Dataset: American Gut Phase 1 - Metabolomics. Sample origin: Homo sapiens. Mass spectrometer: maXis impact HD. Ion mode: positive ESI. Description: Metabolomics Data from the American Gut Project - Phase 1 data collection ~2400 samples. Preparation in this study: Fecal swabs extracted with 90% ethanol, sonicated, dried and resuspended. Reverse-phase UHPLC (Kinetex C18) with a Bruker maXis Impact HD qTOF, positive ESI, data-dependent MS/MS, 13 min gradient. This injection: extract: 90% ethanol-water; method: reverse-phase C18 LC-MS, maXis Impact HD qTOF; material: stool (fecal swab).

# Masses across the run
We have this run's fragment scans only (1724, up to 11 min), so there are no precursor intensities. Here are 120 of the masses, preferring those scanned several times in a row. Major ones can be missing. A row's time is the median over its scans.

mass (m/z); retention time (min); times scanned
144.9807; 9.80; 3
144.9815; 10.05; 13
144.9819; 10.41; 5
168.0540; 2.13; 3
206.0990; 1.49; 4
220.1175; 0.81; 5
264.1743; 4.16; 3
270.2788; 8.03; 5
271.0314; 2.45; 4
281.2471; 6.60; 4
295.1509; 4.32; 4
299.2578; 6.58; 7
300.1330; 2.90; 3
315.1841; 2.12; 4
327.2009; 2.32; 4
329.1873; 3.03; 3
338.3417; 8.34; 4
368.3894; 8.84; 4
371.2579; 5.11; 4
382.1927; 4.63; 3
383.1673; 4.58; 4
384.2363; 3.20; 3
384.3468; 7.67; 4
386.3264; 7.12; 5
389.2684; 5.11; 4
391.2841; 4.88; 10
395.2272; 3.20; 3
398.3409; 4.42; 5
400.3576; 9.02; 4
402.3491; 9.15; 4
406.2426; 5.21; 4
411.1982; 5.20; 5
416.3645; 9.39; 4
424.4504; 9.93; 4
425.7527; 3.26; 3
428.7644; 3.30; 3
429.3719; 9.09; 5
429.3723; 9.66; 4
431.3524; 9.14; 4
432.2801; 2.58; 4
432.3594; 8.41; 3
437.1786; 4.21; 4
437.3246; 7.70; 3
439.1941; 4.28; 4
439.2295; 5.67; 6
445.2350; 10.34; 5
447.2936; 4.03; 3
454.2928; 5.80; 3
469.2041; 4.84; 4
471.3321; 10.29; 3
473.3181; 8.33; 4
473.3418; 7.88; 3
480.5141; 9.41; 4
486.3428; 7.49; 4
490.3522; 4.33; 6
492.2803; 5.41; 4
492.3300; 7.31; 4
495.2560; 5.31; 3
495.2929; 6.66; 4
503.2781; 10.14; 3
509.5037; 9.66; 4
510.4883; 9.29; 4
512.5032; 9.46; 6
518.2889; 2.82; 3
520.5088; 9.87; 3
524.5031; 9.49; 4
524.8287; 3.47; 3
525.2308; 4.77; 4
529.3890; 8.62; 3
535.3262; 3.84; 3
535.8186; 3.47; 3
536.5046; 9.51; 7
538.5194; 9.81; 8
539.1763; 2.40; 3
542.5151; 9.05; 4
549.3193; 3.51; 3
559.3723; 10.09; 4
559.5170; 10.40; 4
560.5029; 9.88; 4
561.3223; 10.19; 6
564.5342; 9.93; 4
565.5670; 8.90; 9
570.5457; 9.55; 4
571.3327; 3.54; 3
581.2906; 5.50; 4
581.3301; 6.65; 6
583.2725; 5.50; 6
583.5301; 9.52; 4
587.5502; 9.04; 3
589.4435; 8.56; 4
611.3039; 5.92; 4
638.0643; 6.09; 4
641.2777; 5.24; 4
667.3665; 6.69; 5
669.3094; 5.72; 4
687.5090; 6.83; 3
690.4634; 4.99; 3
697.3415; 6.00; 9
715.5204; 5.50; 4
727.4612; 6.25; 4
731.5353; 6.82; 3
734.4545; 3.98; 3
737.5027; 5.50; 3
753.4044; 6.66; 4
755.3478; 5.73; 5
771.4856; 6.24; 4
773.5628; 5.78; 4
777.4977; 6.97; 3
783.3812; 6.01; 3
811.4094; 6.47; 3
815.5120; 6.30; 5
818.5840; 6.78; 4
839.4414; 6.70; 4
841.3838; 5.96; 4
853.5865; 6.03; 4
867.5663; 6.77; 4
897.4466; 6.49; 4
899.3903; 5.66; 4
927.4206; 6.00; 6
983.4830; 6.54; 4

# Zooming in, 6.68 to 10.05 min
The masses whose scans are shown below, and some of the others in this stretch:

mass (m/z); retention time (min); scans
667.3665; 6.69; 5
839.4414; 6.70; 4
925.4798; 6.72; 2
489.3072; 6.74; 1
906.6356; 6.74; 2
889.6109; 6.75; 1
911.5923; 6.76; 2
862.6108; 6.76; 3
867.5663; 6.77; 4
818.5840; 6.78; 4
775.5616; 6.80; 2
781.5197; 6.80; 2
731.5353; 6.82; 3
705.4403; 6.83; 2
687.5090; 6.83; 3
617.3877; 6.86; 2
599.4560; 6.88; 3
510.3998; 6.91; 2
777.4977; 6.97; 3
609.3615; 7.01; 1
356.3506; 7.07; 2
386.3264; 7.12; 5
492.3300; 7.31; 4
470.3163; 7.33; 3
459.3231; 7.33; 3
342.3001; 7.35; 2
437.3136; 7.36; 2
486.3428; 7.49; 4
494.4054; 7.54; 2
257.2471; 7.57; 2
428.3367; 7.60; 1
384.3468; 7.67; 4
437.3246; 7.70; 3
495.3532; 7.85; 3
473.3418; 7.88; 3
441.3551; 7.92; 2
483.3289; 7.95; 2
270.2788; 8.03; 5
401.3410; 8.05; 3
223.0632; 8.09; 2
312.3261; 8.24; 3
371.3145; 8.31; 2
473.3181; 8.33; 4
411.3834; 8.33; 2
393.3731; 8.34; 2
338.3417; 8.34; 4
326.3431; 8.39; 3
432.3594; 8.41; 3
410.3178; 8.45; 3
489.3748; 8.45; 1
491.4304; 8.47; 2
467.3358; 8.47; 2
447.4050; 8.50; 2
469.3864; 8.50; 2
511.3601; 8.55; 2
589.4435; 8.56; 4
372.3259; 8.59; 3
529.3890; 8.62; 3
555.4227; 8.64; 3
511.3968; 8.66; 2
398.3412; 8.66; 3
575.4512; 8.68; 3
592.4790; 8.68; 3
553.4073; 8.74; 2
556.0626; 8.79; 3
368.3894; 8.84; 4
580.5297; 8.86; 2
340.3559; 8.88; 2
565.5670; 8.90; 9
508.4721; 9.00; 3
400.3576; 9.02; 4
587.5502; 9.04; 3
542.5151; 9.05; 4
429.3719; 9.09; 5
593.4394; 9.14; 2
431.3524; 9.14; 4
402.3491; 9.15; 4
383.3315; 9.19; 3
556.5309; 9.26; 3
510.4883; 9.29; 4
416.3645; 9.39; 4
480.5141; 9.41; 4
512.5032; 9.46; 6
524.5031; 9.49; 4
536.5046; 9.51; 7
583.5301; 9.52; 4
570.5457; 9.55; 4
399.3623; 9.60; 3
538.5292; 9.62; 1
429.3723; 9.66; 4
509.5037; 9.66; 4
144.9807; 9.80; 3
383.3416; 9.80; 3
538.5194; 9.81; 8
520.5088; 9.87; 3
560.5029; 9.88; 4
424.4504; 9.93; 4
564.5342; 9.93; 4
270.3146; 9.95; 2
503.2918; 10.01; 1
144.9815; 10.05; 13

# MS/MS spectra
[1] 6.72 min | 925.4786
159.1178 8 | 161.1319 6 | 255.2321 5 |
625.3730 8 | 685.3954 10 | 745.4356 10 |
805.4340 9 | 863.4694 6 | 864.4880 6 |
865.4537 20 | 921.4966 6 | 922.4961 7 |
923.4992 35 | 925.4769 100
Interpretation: Ion formula probably C45H74NaO18+. This scan alone may not settle the call. Confidence 0.81.
Peaks: 925.4769 = precursor | 865.4537 = C43H70NaO16+ loss of C2H4O2 | 863.4694 = C44H72NaO15+ loss of CH2O3 | 255.2321 = C16H31O2+ | 161.1319 = C12H17+

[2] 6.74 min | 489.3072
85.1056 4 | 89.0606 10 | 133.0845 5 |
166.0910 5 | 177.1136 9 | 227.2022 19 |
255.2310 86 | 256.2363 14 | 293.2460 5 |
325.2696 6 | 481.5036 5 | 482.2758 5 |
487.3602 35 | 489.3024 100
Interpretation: Ion formula probably C25H45O9+. The call may need more than this one scan.

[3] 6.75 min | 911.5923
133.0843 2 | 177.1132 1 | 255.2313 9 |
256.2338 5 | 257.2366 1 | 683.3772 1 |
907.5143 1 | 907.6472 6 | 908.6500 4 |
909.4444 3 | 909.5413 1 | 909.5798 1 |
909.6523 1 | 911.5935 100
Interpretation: Likely CCCCCCCCCCCCCC(=O)OCCOCCOCCOCCOCCOCCOCCOCCOCCOCCOCCOCCOCCOCCOCCO or a close isomer (C44H88O17, [M+Na]+).

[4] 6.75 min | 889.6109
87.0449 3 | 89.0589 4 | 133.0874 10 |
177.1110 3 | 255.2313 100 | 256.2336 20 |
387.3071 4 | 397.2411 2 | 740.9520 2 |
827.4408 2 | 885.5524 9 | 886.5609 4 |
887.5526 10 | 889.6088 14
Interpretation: Comes out with scan 3, and together they fit one molecule, C44H88O17, as [M+Na]+ there and [M+H]+ here. So this ion is probably C44H89O17+.
Peaks: 889.6088 = precursor | 255.2313 = C16H31O2+ | 89.0589 = C4H9O2+

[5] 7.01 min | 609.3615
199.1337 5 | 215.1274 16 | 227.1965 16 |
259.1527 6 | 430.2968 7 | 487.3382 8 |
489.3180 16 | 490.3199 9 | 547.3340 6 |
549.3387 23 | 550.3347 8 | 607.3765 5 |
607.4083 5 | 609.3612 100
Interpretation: Mass differences fit C2H4O2 to 549.3387. Formula: undetermined. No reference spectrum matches.

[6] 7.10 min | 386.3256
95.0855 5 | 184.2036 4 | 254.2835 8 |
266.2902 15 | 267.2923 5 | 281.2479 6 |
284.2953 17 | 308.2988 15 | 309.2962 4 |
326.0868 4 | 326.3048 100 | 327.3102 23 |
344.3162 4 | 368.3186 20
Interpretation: Ion formula probably C22H44NO4+. This scan alone may not settle the call. Confidence 0.87.
Peaks: 344.3162 = C20H42NO3+ loss of C2H2O | 326.3048 = C20H40NO2+ loss of C2H4O2 | 284.2953 = C18H38NO+ | 281.2479 = C18H33O2+ | 254.2835 = C17H36N+ | 95.0855 = C7H11+

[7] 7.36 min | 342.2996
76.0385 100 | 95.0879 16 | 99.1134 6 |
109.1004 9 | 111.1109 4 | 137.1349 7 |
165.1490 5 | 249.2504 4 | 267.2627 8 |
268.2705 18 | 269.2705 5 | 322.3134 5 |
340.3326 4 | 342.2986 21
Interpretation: [M+H]+ of C20H39NO3; a weak lead is N-octadecanoyl-glycine, CCCCCCCCCCCCCCCCCC(=O)NCC(=O)O or something close to it. Confidence 0.53. Class: Carboxylic acids and derivatives. This scan alone may not settle the call.
Possible structures for C20H39NO3 [M+H]+ (probability): N-octadecanoyl-glycine, CCCCCCCCCCCCCCCCCC(=O)NCC(=O)O (0.27) | none of these (0.73)
Peaks: 342.2986 = precursor | 109.1004 = C8H13+ | 76.0385 = C2H6NO2+

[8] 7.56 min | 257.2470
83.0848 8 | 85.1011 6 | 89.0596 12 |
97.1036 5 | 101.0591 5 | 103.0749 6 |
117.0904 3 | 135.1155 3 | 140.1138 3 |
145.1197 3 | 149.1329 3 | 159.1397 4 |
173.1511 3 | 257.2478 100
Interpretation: The ion is C16H33O2+. Confidence 1.00.
Possible structures for C16H32O2 [M+H]+ (probability): Methyl pentadecanoate, CCCCCCCCCCCCCCC(=O)OC (0.47) | Palmitic acid, CCCCCCCCCCCCCCCC(=O)O (0.04) | Ethyl myristate, CCCCCCCCCCCCCC(=O)OCC (0.03) | none of these (0.46)
Peaks: 257.2478 = precursor | 117.0904 = C6H13O2+ | 103.0749 = C5H11O2+ | 101.0591 = C5H9O2+ | 85.1011 = C6H13+ | 83.0848 = C6H11+

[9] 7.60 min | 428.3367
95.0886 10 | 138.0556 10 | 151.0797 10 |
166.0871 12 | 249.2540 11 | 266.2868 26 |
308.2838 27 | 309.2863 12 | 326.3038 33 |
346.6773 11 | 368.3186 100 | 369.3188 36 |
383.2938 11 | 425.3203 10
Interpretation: Ion formula probably C24H46NO5+.

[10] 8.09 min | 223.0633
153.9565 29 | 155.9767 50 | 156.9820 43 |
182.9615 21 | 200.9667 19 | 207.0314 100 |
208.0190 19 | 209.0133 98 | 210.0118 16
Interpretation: Likely siloxane background ion. This scan alone may not settle the call. Confidence 0.93.

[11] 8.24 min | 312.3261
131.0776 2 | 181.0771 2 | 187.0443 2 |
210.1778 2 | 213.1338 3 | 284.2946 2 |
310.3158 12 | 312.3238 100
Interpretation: The ion is C20H42NO+. This scan alone may not settle the call.

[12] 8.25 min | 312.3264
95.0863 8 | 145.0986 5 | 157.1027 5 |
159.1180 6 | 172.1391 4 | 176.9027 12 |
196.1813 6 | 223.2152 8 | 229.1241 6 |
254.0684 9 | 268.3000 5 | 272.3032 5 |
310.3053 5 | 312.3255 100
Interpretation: Ion formula probably C20H42NO+. This scan alone may not settle the call.

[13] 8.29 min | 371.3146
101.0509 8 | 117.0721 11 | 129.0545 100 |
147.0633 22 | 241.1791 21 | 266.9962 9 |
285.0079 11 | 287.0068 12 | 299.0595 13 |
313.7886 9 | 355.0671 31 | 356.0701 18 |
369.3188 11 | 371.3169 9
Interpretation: The ion is C22H43O4+. Some main peaks are unassigned, so the spectrum may be mixed.

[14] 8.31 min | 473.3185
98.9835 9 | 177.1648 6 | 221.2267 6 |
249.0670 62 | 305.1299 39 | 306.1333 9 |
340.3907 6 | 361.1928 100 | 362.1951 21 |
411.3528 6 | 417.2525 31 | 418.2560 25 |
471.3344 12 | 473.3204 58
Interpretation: Likely formula C29H45O3P ([M+H]+, ion C29H46O3P+). Confidence 0.90. Class: Benzene and substituted derivatives.
Possible structures for C29H45O3P [M+H]+ (probability): CC(C)(C)c1ccc(OP(C)(=O)Oc2ccc(C(C)(C)C)cc2C(C)(C)C)c(C(C)(C)C)c1 (0.25) | bis(2,4-ditert-butylphenyl) methyl phosphite, COP(Oc1ccc(C(C)(C)C)cc1C(C)(C)C)Oc1ccc(C(C)(C)C)cc1C(C)(C)C (0.14) | Cc1cc(C(C)(C)C)c(OP(O)Oc2ccc(C(C)(C)C)cc2C(C)(C)C)c(C(C)(C)C)c1 (0.11) | none of these (0.50)
Peaks: 473.3204 = precursor | 417.2525 = C25H38O3P+ loss of C4H8 | 361.1928 = C21H30O3P+ | 305.1299 = C17H22O3P+ | 249.0670 = C13H14O3P+ | 221.2267 = C16H29+

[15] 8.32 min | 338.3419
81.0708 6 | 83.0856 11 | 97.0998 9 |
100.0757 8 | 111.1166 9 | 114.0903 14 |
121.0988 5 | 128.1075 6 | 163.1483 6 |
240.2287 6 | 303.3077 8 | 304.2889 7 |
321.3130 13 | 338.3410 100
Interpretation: A weak lead: FA 22:1 amide, C22H43NO, [M+H]+.

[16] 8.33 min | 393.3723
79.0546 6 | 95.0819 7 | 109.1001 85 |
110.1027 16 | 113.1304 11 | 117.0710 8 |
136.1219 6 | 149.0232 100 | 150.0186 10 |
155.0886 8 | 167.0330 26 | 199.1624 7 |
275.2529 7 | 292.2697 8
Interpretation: Ion formula probably C26H49O2+. This scan alone may not settle the call. Some main peaks are unassigned, so the spectrum may be mixed.

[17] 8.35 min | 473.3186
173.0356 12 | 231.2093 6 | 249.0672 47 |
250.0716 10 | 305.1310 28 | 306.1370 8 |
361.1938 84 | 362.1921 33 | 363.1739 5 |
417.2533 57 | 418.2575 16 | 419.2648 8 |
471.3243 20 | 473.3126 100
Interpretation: Mass differences fit C4H8 to 417.2533. Formula: undetermined. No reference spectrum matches.

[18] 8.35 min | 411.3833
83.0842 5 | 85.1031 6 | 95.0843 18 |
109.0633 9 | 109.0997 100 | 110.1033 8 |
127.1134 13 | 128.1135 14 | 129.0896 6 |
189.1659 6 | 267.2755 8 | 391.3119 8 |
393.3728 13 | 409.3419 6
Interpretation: The ion is C26H51O3+. This scan alone may not settle the call.

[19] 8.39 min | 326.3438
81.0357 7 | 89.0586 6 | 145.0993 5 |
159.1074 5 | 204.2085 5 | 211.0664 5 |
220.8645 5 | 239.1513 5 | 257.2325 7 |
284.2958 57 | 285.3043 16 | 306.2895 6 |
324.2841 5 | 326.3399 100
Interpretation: Ion formula probably C21H44NO+. This scan alone may not settle the call. Confidence 0.83.
Possible structures for C21H43NO [M+H]+ (probability): N-propan-2-yloctadecanamide, CCCCCCCCCCCCCCCCCC(=O)NC(C)C (0.14) | 16-methyl-N-propan-2-ylheptadecanamide, CC(C)CCCCCCCCCCCCCCC(=O)NC(C)C (0.07) | N-propyloctadecanamide, CCCCCCCCCCCCCCCCCC(=O)NCCC (0.03) | none of these (0.76)
Peaks: 326.3399 = precursor | 284.2958 = C18H38NO+ loss of C3H6

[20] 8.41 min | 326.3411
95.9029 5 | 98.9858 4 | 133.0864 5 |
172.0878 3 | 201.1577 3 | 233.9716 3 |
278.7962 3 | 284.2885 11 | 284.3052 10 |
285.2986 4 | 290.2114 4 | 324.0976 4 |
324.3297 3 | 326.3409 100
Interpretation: Ion formula probably C21H44NO+. This scan alone may not settle the call.

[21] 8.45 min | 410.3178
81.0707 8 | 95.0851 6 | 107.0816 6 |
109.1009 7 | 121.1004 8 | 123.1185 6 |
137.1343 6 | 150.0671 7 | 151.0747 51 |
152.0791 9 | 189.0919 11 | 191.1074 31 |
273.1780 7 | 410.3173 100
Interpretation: Small ions: 121.1004 C9H13+, 109.1009 C8H13+, 95.0851 C7H11+. Formula: undetermined. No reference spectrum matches.

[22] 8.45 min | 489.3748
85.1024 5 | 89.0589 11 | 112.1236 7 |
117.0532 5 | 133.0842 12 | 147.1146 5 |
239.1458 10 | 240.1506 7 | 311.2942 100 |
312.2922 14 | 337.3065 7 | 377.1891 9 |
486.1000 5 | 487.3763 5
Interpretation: Ion formula probably C27H53O7+. This scan alone may not settle the call. Confidence 0.88.
Peaks: 311.2942 = C20H39O2+

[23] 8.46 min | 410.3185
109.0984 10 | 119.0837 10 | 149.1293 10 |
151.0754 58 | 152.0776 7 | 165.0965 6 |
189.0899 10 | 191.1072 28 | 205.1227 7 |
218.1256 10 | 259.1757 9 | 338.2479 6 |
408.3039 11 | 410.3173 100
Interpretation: Tentative formulas, best first: C24H45NO2P+ 0.09. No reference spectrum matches.

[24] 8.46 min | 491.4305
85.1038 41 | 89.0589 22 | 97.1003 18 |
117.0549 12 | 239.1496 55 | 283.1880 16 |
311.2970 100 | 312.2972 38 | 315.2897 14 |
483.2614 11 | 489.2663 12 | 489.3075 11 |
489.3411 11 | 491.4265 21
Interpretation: The ion is C28H59O6+. This scan alone may not settle the call. Some main peaks are unassigned, so the spectrum may be mixed.

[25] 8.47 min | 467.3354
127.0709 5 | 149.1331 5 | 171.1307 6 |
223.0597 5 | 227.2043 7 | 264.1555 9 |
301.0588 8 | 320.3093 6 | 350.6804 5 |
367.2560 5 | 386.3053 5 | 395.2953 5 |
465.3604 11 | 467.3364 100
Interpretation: Ion formula probably C25H48NaO6+. Another ion of the same compound would help confirm this.

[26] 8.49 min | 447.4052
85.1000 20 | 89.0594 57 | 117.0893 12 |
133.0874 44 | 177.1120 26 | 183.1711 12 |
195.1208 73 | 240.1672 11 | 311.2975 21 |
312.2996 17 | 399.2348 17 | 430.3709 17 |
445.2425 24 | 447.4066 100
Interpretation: The ion is C26H55O5+. This scan alone may not settle the call.

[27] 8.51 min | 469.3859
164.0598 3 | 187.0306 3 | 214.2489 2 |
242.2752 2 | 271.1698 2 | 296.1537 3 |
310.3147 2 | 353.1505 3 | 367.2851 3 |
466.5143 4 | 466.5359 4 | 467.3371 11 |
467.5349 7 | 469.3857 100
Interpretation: Ion formula probably C26H54NaO5+. Another ion of the same compound would help confirm this.

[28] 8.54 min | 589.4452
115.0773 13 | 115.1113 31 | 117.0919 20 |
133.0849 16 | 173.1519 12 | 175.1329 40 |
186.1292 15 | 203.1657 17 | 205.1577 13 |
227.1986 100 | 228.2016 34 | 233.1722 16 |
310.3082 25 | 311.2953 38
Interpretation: Ion formula probably C36H61O6+. This scan alone may not settle the call.

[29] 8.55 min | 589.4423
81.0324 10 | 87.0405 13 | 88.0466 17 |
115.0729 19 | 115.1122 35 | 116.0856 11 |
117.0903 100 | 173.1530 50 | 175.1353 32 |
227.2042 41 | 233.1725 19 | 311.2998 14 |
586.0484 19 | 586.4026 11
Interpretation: Ion formula probably C36H61O6+. This scan alone may not settle the call.

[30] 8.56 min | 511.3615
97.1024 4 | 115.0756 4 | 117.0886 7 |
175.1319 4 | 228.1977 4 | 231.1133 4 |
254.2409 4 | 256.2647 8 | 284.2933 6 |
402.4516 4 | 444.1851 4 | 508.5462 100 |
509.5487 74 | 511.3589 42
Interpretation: Ion formula probably C27H52NaO7+. Another ion of the same compound would help confirm this. Some main peaks are unassigned, so the spectrum may be mixed.

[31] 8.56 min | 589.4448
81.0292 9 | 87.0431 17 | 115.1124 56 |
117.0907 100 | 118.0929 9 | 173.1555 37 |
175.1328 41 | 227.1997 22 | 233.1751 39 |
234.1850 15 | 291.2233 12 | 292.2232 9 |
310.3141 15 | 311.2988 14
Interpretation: Ion formula probably C36H61O6+. This scan alone may not settle the call. Confidence 0.85.
Peaks: 233.1751 = C12H25O4+ | 227.1997 = C14H27O2+ | 175.1328 = C9H19O3+ | 117.0907 = C6H13O2+ | 115.1124 = C7H15O+ | 87.0431 = C4H7O2+

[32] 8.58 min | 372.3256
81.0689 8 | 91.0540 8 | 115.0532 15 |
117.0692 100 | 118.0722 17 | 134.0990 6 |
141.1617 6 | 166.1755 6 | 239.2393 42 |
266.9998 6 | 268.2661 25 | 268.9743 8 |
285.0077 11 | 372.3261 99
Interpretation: Ion formula probably C25H42NO+. Confidence 0.61.
Peaks: 372.3261 = precursor | 117.0692 = C9H9+ | 115.0532 = C9H7+ | 91.0540 = C7H7+ | 81.0689 = C6H9+

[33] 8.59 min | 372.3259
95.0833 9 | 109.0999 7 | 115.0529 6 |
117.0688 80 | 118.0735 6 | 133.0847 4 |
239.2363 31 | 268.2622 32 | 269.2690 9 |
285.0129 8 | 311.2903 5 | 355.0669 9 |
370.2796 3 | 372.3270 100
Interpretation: Ion formula probably C25H42NO+. Confidence 0.58.
Peaks: 372.3270 = precursor | 268.2622 = C17H34NO+ | 239.2363 = C16H31O+ | 117.0688 = C9H9+ | 109.0999 = C8H13+

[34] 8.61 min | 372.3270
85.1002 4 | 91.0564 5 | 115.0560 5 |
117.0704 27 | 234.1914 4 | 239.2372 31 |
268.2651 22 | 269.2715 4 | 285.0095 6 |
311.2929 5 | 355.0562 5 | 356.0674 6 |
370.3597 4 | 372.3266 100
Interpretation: Ion formula probably C25H42NO+. Confidence 0.57.
Possible structures for C25H41NO [M+H]+ (probability): N-[(4-ethenylphenyl)methyl]hexadecanamide, C=Cc1ccc(CNC(=O)CCCCCCCCCCCCCCC)cc1 (0.20) | none of these (0.80)
Peaks: 372.3266 = precursor | 239.2372 = C16H31O+ | 117.0704 = C9H9+ | 85.1002 = C6H13+

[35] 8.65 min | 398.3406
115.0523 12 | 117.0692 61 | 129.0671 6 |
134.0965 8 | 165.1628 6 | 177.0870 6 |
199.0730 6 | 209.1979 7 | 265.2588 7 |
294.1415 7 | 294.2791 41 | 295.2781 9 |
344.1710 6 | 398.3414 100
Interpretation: Likely formula C27H43NO ([M+H]+, ion C27H44NO+). Confidence 0.74.
Peaks: 398.3414 = precursor | 294.2791 = C19H36NO+ | 165.1628 = C12H21+ | 134.0965 = C9H12N+ | 117.0692 = C9H9+

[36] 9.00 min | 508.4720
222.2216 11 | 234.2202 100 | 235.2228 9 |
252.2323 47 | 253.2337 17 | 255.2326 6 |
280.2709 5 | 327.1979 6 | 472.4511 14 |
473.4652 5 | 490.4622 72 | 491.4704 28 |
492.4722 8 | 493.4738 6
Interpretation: A weak lead: Cer 32:2;O2, C32H61NO3, [M+H]+. Confidence 0.57.
Peaks: 490.4622 = C32H60NO2+ loss of H2O | 472.4511 = C32H58NO+ loss of 2 H2O | 255.2326 = C16H31O2+ | 252.2323 = C16H30NO+ | 234.2202 = C16H28N+ | 222.2216 = C15H28N+

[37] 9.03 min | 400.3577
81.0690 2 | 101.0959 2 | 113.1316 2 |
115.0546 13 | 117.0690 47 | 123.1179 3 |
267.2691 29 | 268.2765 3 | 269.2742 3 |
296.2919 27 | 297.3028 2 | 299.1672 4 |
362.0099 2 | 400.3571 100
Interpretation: Ion formula probably C27H46NO+. Confidence 0.79.
Peaks: 400.3571 = precursor | 267.2691 = C18H35O+ | 117.0690 = C9H9+ | 115.0546 = C9H7+ | 113.1316 = C8H17+ | 101.0959 = C6H13O+ | 81.0690 = C6H9+

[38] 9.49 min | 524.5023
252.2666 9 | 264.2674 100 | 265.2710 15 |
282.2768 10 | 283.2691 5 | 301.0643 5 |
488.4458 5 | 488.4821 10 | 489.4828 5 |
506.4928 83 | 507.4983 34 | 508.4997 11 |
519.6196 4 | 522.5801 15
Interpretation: Cer 18:1;O2/15:0, C33H65NO3, [M+H]+; ceramide by its class-specific fragments.
Peaks: 506.4928 = C33H64NO2+ loss of H2O | 488.4821 = C33H62NO+ loss of 2 H2O | 282.2768 = C18H36NO+ | 264.2674 = C18H34N+ | 252.2666 = C17H34N+

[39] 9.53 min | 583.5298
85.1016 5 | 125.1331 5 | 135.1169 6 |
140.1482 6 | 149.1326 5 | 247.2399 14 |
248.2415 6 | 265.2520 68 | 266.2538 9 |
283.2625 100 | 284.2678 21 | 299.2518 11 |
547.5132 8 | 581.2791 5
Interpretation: Likely formula C36H70O5 ([M+H]+, ion C36H71O5+). Confidence 0.96.
Possible structures for C36H70O5 [M+H]+ (probability): 12-(12-hydroxyoctadecanoyloxy)octadecanoic acid, CCCCCCC(O)CCCCCCCCCCC(=O)OC(CCCCCC)CCCCCCCCCCC(=O)O (0.13) | 12-(7-hydroxyoctadecanoyloxy)octadecanoic acid, CCCCCCCCCCCC(O)CCCCCC(=O)OC(CCCCCC)CCCCCCCCCCC(=O)O (0.06) | none of these (0.81)
Peaks: 283.2625 = C18H35O2+ | 265.2520 = C18H33O+ | 149.1326 = C11H17+ | 135.1169 = C10H15+ | 125.1331 = C9H17+ | 85.1016 = C6H13+

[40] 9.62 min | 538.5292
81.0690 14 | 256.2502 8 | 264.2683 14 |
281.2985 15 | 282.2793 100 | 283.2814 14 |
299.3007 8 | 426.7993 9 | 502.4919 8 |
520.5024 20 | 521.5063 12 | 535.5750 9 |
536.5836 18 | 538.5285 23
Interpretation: Small ions: 81.0690 C6H9+. Tentative formulas, best first: C33H68N3O2+ 0.39. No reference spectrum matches.

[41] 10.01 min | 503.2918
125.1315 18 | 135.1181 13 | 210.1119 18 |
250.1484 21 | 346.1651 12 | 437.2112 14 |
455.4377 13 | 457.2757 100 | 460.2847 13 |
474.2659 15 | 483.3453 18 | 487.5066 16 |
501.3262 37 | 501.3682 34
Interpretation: Mass differences fit HNCO to 460.2847. Small ions: 125.1315 C9H17+. Formula: undetermined. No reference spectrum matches.

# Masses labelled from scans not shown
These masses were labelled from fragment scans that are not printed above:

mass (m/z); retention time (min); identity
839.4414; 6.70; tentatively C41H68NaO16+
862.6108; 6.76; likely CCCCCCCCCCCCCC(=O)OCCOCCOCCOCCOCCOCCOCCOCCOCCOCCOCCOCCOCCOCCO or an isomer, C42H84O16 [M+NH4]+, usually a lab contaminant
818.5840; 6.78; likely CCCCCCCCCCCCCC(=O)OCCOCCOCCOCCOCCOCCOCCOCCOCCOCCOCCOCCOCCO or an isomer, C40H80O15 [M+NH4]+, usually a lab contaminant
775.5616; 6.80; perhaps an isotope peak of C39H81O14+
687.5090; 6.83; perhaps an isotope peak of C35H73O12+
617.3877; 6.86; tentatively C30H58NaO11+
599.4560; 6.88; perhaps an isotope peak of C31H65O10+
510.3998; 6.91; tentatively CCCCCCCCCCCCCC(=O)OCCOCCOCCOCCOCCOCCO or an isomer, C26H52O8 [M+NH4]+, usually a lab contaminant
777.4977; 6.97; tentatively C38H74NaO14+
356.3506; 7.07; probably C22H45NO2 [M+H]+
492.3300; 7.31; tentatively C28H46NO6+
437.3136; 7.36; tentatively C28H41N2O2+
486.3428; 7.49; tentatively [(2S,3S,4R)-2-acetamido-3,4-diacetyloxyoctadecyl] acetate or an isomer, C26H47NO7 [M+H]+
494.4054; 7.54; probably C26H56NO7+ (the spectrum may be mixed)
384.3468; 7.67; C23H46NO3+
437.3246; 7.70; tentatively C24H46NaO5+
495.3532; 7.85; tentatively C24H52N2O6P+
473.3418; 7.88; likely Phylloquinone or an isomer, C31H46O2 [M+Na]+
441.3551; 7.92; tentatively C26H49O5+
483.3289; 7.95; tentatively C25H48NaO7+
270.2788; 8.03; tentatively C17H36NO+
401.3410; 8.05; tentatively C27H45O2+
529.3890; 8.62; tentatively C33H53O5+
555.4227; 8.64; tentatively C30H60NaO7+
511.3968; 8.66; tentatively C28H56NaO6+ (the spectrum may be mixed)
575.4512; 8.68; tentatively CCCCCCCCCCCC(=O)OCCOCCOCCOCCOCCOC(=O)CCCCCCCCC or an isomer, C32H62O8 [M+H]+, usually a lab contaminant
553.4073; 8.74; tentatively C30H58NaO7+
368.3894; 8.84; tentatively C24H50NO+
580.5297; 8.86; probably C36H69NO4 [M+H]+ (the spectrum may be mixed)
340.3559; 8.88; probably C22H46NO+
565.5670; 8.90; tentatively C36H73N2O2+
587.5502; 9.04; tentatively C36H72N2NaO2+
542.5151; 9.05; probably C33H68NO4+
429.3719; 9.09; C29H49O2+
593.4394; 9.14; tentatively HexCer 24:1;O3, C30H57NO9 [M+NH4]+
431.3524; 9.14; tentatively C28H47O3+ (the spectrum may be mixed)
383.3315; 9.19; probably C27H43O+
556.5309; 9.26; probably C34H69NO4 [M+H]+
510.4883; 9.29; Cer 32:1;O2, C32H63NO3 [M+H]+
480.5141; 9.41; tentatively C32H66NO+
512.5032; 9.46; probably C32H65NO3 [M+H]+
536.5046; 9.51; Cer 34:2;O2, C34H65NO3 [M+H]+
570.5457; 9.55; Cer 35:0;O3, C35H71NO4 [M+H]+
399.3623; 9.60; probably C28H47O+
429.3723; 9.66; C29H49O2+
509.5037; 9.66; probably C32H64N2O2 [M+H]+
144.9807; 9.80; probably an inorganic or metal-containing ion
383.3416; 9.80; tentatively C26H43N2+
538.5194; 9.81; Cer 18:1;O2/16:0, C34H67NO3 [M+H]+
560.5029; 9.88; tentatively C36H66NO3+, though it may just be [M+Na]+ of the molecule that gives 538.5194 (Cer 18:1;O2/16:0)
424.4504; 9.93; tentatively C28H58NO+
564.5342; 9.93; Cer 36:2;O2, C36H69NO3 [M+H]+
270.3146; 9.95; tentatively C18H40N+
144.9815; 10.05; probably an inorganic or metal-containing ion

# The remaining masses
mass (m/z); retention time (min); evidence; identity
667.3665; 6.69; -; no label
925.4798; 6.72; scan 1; tentatively C45H74NaO18+
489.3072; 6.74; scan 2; tentatively C25H45O9+
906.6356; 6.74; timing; probably [M+NH4]+ of the molecule that gives 911.5923 (C44H88O17), usually a lab contaminant
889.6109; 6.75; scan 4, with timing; probably [M+H]+ of the molecule that gives 911.5923 (C44H88O17), usually a lab contaminant
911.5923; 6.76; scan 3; likely CCCCCCCCCCCCCC(=O)OCCOCCOCCOCCOCCOCCOCCOCCOCCOCCOCCOCCOCCOCCOCCO or an isomer, C44H88O17 [M+Na]+, usually a lab contaminant
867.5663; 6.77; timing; probably [M+Na]+ of the molecule that gives 862.6108 (C42H84O16), usually a lab contaminant
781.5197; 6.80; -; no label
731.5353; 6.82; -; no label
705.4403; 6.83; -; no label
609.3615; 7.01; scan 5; no label
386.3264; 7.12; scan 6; tentatively C22H44NO4+
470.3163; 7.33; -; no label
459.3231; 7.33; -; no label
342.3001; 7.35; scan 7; tentatively N-octadecanoyl-glycine or an isomer, C20H39NO3 [M+H]+
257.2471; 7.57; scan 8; C16H33O2+
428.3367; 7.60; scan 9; tentatively C24H46NO5+
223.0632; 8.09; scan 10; probably a siloxane background ion
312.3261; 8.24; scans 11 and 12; probably C20H42NO+
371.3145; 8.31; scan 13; probably C22H43O4+ (the spectrum may be mixed)
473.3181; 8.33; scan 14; probably C29H45O3P [M+H]+
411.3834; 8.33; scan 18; probably C26H51O3+
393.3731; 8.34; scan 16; tentatively C26H49O2+ (the spectrum may be mixed)
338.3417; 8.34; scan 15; tentatively FA 22:1 amide, C22H43NO [M+H]+, usually a lab contaminant
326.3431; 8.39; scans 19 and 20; tentatively C21H44NO+
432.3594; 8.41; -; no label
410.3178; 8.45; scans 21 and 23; no label
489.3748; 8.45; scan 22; tentatively C27H53O7+
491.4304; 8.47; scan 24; probably C28H59O6+ (the spectrum may be mixed)
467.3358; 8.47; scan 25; tentatively C25H48NaO6+
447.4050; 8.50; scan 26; probably C26H55O5+
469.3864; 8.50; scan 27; tentatively C26H54NaO5+
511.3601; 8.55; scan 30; tentatively C27H52NaO7+ (the spectrum may be mixed)
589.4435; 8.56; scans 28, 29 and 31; tentatively C36H61O6+
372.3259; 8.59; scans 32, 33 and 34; tentatively C25H42NO+
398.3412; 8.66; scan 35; probably C27H43NO [M+H]+
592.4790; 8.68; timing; probably [M+NH4]+ of the molecule that gives 575.4512 (C32H62O8), usually a lab contaminant
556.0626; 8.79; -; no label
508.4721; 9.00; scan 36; tentatively Cer 32:2;O2, C32H61NO3 [M+H]+
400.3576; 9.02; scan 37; tentatively C27H46NO+
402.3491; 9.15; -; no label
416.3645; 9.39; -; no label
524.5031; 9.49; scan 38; Cer 18:1;O2/15:0, C33H65NO3 [M+H]+
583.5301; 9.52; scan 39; probably C36H70O5 [M+H]+
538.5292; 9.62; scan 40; no label
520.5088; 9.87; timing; probably [M+H-H2O]+ of the molecule that gives 538.5194 (Cer 18:1;O2/16:0)
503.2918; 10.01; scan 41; no label

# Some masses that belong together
- At 6.76 min, 3 masses probably come from one molecule, likely CCCCCCCCCCCCCC(=O)OCCOCCOCCOCCOCCOCCOCCOCCOCCOCCOCCOCCOCCOCCOCCO or an isomer (C44H88O17), usually a lab contaminant: 911.5923 [M+Na]+, 889.6109 [M+H]+ and 906.6356 [M+NH4]+.
- At 6.76 min, 2 masses probably come from one molecule, likely CCCCCCCCCCCCCC(=O)OCCOCCOCCOCCOCCOCCOCCOCCOCCOCCOCCOCCOCCOCCO or an isomer (C42H84O16), usually a lab contaminant: 862.6108 [M+NH4]+ and 867.5663 [M+Na]+.
- At 8.68 min, 2 masses probably come from one molecule, tentatively CCCCCCCCCCCC(=O)OCCOCCOCCOCCOCCOC(=O)CCCCCCCCC or an isomer (C32H62O8), usually a lab contaminant: 575.4512 [M+H]+ and 592.4790 [M+NH4]+.
- At 9.81 min, 2 masses probably come from one molecule, Cer 18:1;O2/16:0 (C34H67NO3): 538.5194 [M+H]+ and 520.5088 [M+H-H2O]+.